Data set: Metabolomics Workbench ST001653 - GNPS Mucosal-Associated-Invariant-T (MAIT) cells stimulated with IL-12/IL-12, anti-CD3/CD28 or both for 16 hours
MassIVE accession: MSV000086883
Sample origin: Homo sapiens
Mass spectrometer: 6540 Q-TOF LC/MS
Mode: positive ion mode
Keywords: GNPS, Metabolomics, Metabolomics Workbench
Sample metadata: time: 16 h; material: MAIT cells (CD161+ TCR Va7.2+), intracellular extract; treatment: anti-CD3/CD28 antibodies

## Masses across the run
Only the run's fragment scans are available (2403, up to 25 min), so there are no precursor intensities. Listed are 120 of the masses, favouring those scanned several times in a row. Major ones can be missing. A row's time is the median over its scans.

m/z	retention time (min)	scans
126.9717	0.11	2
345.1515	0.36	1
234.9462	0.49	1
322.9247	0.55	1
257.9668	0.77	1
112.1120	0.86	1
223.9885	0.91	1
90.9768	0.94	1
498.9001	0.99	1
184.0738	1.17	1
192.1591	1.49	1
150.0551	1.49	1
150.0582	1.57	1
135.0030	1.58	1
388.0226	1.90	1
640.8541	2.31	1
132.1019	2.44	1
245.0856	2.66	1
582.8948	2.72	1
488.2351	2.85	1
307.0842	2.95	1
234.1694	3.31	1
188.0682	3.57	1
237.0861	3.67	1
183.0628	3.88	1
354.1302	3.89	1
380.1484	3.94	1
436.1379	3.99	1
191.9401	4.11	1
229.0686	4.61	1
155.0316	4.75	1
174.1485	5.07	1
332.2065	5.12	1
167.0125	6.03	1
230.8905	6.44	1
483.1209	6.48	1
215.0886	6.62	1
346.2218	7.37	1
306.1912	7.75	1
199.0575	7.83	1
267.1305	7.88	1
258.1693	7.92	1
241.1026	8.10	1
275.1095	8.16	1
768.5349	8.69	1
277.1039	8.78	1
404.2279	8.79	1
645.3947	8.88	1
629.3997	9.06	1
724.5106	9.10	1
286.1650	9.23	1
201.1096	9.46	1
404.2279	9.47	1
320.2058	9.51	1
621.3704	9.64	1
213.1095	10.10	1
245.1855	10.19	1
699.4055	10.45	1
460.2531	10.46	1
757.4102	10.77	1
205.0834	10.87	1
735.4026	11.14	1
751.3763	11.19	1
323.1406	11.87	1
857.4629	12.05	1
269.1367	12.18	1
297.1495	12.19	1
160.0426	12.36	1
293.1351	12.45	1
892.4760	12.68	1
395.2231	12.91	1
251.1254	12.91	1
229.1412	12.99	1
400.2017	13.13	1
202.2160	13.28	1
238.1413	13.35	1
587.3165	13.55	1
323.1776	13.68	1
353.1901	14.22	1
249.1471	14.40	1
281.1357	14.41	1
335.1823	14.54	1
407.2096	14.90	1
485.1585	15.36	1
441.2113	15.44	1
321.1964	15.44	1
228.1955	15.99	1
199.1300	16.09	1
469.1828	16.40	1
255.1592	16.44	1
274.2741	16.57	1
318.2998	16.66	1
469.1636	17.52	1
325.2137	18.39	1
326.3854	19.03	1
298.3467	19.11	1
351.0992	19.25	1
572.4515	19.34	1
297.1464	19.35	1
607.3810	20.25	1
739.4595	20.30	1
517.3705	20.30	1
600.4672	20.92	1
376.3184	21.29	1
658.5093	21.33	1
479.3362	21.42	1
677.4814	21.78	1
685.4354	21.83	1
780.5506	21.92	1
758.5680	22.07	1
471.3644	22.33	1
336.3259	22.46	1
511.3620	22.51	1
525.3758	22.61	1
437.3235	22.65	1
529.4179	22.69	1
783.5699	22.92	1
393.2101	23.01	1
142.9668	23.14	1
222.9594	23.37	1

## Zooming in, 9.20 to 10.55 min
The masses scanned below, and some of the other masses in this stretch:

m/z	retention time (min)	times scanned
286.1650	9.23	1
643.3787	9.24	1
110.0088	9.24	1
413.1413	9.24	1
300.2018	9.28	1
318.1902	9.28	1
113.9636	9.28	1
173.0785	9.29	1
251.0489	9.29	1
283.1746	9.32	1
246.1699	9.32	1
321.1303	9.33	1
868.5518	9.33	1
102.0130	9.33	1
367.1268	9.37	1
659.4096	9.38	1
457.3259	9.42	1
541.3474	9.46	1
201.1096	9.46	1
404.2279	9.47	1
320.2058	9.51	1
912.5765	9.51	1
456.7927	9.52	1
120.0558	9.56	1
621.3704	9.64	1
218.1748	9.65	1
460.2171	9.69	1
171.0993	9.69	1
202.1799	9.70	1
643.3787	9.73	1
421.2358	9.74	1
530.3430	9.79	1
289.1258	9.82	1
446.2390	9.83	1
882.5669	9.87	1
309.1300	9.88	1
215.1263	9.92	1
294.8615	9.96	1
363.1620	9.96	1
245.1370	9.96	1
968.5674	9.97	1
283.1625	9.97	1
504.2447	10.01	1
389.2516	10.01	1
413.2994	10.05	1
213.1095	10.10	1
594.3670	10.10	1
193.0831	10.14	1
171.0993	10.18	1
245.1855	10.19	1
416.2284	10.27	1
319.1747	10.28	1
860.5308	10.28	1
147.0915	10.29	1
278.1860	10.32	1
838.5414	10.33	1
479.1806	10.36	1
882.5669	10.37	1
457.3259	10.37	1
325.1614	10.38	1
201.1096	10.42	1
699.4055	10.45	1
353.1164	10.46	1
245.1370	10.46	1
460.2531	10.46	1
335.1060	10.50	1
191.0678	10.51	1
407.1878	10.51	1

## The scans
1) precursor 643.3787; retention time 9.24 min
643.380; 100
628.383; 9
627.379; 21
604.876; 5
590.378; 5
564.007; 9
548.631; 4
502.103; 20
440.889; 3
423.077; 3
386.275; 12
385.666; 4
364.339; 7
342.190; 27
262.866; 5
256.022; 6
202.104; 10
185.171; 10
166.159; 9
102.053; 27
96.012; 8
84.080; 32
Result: Small ions: 166.159 C11H20N+, 84.080 C5H10N+. Often a marker: 84.080 (lysine or pipecolate immonium); isomers are possible. Formula: undetermined. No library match.

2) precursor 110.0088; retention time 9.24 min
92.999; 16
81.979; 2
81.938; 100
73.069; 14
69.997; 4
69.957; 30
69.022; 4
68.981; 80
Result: Reads as inorganic or metal-containing ion. Confidence 0.80.

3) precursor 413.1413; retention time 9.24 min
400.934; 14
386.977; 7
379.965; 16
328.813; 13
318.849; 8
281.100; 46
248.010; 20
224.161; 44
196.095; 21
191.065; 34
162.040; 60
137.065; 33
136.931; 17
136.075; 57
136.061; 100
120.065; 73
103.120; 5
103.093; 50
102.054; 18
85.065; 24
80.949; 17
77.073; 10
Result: [M+H]+ of C15H20N6O8; best candidate, uncertain: N6-Threonylcarbamoyladenosine, CC(O)C(NC(=O)Nc1ncnc2c1ncn2C1OC(CO)C(O)C1O)C(=O)O. Confidence 0.54. Likely class: Purine nucleosides.
Ranked candidates for C15H20N6O8 [M+H]+: N6-Threonylcarbamoyladenosine, CC(O)C(NC(=O)Nc1ncnc2c1ncn2C1OC(CO)C(O)C1O)C(=O)O: 54%; CC(O)C(NC(=O)Nc1ncnc2c1ncn2C1(CO)OCC(O)C1O)C(=O)O: 5%; CC(O)C(NC(=O)Nc1nc2cncnc2n1C1OC(CO)C(O)C1O)C(=O)O: 3%; something else: 38%
Peak assignments: 281.100 C10H13N6O4+; 191.065 C6H11N2O5+; 162.040 C5H8NO5+; 136.075 C6H8N4+•; 120.065 C4H10NO3+; 85.065 C5H9O+

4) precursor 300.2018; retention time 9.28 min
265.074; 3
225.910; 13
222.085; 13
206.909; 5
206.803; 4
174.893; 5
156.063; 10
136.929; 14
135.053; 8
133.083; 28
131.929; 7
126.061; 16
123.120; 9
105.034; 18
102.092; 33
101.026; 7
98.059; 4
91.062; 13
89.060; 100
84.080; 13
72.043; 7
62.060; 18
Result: Ion formula probably C12H30NO7+. Confidence 0.90. Likely class: Organooxygen compounds.
Peak assignments: 105.034 C7H5O+; 89.060 C4H9O2+

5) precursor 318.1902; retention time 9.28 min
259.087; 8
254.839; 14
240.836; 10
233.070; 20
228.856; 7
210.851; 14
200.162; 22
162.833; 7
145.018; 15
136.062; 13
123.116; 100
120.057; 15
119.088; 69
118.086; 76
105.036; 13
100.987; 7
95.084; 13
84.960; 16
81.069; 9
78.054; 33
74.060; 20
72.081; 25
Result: Ion formula probably C15H28NO6+. Confidence 0.62.
Peak assignments: 123.116 C9H15+; 120.057 C8H8O+•; 118.086 C5H12NO2+; 100.987 C3HO4+; 78.054 C2H8NO2+; 74.060 C3H8NO+; 72.081 C4H10N+

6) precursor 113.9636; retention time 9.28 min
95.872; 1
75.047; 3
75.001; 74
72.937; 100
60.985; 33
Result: Reads as inorganic or metal-containing ion. Confidence 0.80.

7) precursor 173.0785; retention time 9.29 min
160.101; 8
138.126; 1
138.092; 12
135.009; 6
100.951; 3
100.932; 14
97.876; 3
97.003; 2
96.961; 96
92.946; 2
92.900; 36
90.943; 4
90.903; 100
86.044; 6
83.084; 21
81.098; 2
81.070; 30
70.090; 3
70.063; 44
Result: Reads as inorganic or metal-containing ion. A better scan would help confirm this. Confidence 0.77.

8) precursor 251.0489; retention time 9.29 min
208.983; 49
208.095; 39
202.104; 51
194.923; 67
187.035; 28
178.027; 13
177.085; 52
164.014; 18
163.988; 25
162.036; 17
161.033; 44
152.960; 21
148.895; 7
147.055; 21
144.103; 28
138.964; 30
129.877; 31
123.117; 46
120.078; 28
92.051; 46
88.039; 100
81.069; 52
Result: Small ions: 81.069 C6H9+. Formula: undetermined. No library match.

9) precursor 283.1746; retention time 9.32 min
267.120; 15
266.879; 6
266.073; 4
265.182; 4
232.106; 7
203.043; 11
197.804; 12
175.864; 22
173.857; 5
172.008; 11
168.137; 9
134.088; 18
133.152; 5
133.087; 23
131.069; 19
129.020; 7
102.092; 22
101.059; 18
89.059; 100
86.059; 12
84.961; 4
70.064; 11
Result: Small ions: 133.087 C6H13O3+, 102.092 C5H12NO+, 89.059 C4H9O2+. Often a marker: 133.087 (polyethylene glycol unit), 89.059 (polyethylene glycol unit); isomers are possible. Formula: undetermined. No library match.

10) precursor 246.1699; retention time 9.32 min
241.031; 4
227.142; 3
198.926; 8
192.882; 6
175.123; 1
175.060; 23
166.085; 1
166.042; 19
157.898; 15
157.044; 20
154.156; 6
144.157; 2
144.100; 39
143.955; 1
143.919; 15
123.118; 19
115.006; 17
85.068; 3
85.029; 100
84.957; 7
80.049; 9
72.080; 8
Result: The ion is C12H24NO4+. Much of the strong signal is not assigned to this ion.

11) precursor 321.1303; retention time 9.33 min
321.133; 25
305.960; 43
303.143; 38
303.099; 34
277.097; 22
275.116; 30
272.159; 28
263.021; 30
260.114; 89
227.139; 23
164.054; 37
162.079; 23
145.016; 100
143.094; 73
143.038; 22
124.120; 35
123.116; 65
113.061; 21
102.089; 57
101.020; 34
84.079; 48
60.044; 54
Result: Small ions: 123.116 C9H15+, 60.044 C2H6NO+. Formula: undetermined. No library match.

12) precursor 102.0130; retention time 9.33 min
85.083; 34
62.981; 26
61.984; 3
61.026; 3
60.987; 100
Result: Reads as inorganic or metal-containing ion. A better scan would help confirm this. Confidence 0.76.

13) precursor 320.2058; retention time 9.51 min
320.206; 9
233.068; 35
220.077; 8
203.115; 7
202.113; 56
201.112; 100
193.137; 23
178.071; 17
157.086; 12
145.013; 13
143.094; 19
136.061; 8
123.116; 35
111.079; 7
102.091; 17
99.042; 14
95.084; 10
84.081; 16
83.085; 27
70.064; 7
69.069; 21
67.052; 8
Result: Small ions: 157.086 C8H13O3+, 123.116 C9H15+, 102.091 C5H12NO+, 84.081 C5H10N+, 83.085 C6H11+. Often a marker: 84.081 (lysine or pipecolate immonium); isomers are possible. Formula: undetermined. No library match.

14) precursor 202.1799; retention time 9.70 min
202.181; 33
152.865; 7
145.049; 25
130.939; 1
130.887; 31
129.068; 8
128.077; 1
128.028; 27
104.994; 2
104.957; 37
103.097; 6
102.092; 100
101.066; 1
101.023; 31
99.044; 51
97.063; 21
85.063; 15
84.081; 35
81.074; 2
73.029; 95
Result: The ion is C11H24NO2+. Confidence 0.96.
Peak assignments: 202.181 C11H24NO2+ (precursor); 102.092 C5H12NO+; 99.044 C5H7O2+; 84.081 C5H10N+; 73.029 C3H5O2+

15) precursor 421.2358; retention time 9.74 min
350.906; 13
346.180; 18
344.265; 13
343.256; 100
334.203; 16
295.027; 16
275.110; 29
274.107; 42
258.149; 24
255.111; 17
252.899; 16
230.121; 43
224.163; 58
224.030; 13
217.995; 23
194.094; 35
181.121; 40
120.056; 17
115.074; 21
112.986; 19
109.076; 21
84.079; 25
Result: Small ions: 120.056 C6H6N3+, 109.076 C6H9N2+. Formula: undetermined. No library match.

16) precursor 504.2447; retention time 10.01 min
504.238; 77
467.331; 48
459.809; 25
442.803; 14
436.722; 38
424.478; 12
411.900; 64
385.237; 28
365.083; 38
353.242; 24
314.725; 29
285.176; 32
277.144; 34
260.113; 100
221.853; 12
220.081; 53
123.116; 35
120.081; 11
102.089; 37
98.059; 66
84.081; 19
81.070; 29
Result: Small ions: 123.116 C9H15+, 120.081 C8H10N+, 84.081 C5H10N+, 81.070 C6H9+. Often a marker: 84.081 (lysine or pipecolate immonium); isomers are possible. Formula: undetermined. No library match.

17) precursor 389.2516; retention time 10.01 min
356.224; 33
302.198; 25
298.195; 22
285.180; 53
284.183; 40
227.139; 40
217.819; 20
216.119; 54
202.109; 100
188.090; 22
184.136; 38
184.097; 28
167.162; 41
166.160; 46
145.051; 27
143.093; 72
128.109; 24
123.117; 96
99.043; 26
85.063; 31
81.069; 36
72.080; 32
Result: Small ions: 143.093 C5H11N4O+, 123.117 C9H15+, 81.069 C6H9+, 72.080 C4H10N+. Formula: undetermined. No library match.

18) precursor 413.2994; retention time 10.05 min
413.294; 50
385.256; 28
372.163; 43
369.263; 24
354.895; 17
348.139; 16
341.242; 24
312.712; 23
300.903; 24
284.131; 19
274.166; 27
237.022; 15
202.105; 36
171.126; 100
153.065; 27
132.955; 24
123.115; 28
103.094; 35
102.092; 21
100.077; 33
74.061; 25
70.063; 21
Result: Small ions: 102.092 C5H12NO+, 74.061 C3H8NO+. Formula: undetermined. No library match.

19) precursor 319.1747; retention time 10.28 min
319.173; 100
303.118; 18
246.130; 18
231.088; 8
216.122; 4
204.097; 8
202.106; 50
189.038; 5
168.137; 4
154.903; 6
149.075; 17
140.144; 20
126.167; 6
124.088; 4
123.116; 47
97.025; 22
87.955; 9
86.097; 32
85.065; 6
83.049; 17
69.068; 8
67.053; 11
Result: Small ions: 140.144 C9H18N+, 86.097 C5H12N+. Often a marker: 86.097 (leucine or isoleucine immonium); isomers are possible. Formula: undetermined. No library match.

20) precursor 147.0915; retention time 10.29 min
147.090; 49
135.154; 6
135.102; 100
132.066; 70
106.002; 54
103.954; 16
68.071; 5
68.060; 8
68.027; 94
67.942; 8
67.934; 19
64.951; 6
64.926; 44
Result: Ion formula probably C9H11N2+. A better scan would help confirm this. Much of the strong signal is not assigned to this ion.

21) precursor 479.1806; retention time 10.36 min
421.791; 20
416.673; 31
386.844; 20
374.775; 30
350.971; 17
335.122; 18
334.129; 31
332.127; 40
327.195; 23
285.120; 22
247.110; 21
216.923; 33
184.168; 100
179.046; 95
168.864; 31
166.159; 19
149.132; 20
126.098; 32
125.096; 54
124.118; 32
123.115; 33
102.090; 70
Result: Small ions: 166.159 C11H20N+, 149.132 C11H17+. Formula: undetermined. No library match.

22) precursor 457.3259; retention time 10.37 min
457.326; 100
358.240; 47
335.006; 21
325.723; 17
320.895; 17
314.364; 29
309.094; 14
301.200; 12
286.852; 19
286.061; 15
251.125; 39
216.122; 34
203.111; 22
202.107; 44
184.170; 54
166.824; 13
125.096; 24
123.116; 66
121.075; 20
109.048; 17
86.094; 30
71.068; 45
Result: Small ions: 123.116 C9H15+. Formula: undetermined. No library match.

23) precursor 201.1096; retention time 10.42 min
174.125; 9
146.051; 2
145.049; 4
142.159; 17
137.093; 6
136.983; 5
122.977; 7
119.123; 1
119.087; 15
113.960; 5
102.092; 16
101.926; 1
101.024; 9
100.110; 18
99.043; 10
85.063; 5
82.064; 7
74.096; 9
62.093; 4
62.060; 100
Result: Small ions: 62.060 C2H8NO+. Formula: undetermined. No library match.

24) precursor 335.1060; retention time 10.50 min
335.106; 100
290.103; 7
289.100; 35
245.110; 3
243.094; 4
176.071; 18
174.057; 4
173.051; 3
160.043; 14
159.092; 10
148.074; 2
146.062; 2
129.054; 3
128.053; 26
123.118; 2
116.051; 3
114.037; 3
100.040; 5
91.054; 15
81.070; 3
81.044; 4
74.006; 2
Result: Tentative: Penicillin G (C16H18N2O4S, [M+H]+), CC1(C)SC2C(NC(=O)Cc3ccccc3)C(=O)N2C1C(=O)O, or a close isomer. Class: Organic acids and derivatives / Carboxylic acids and derivatives.
Peak assignments: 335.106 C16H19N2O4S+ (precursor); 289.100 C15H17N2O2S+ (loss of CH2O2); 245.110 C14H17N2S+ (loss of C2H2O4); 243.094 C14H15N2S+ (loss of C2H4O4); 176.071 C10H10NO2+; 160.043 C6H10NO2S+; 159.092 C10H11N2+; 128.053 C6H10NS+; 100.040 C4H6NO2+

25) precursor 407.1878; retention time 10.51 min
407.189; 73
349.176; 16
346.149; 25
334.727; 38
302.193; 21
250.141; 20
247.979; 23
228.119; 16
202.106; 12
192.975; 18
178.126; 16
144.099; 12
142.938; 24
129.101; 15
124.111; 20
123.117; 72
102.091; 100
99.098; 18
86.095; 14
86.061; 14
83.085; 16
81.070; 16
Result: Small ions: 123.117 C9H15+, 83.085 C6H11+, 81.070 C6H9+. Formula: undetermined. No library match.

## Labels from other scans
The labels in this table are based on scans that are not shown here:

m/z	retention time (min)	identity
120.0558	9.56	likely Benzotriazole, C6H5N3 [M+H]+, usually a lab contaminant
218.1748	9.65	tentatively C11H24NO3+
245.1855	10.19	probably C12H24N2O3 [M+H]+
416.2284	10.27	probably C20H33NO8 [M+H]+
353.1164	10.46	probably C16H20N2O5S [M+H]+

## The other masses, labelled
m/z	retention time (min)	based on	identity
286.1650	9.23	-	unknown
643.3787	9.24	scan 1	unknown
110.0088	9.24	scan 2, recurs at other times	probably an inorganic or metal-containing ion (perhaps background, or a peak's tail)
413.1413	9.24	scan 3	tentatively N6-Threonylcarbamoyladenosine, C15H20N6O8 [M+H]+
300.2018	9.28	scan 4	tentatively C12H30NO7+
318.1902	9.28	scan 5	tentatively C15H28NO6+
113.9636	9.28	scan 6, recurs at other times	probably an inorganic or metal-containing ion (perhaps background, or a peak's tail)
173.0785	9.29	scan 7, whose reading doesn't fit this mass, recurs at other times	unknown (perhaps background, or a peak's tail)
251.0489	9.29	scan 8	unknown
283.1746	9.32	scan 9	unknown
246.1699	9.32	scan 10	probably C12H24NO4+ (the spectrum may be mixed)
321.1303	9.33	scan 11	unknown
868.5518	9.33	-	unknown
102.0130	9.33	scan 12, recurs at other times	probably an inorganic or metal-containing ion (perhaps background, or a peak's tail)
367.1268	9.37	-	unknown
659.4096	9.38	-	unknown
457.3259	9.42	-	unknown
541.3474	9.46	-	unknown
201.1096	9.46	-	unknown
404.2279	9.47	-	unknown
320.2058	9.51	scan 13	unknown
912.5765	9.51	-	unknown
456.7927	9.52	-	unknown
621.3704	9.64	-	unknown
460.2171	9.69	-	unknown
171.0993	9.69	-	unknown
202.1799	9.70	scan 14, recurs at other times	C11H24NO2+ (perhaps background, or a peak's tail)
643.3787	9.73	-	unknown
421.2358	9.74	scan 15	unknown
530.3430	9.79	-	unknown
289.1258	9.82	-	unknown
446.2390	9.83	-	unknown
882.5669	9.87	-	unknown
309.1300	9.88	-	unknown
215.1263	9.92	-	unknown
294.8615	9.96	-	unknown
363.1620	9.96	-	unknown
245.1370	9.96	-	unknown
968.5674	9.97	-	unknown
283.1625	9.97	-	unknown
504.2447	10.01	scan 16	unknown
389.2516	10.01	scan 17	unknown
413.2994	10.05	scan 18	unknown
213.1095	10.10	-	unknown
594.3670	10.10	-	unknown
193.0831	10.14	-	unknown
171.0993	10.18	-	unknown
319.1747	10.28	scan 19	unknown
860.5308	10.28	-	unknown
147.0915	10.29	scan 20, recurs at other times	tentatively C9H11N2+ (the spectrum may be mixed) (perhaps background, or a peak's tail)
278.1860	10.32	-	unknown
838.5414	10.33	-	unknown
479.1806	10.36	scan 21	unknown
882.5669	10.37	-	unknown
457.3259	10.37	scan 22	unknown
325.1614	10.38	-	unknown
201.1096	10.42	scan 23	unknown
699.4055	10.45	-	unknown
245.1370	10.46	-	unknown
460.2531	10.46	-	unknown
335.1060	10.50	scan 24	tentatively Penicillin G or an isomer, C16H18N2O4S [M+H]+
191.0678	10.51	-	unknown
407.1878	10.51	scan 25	unknown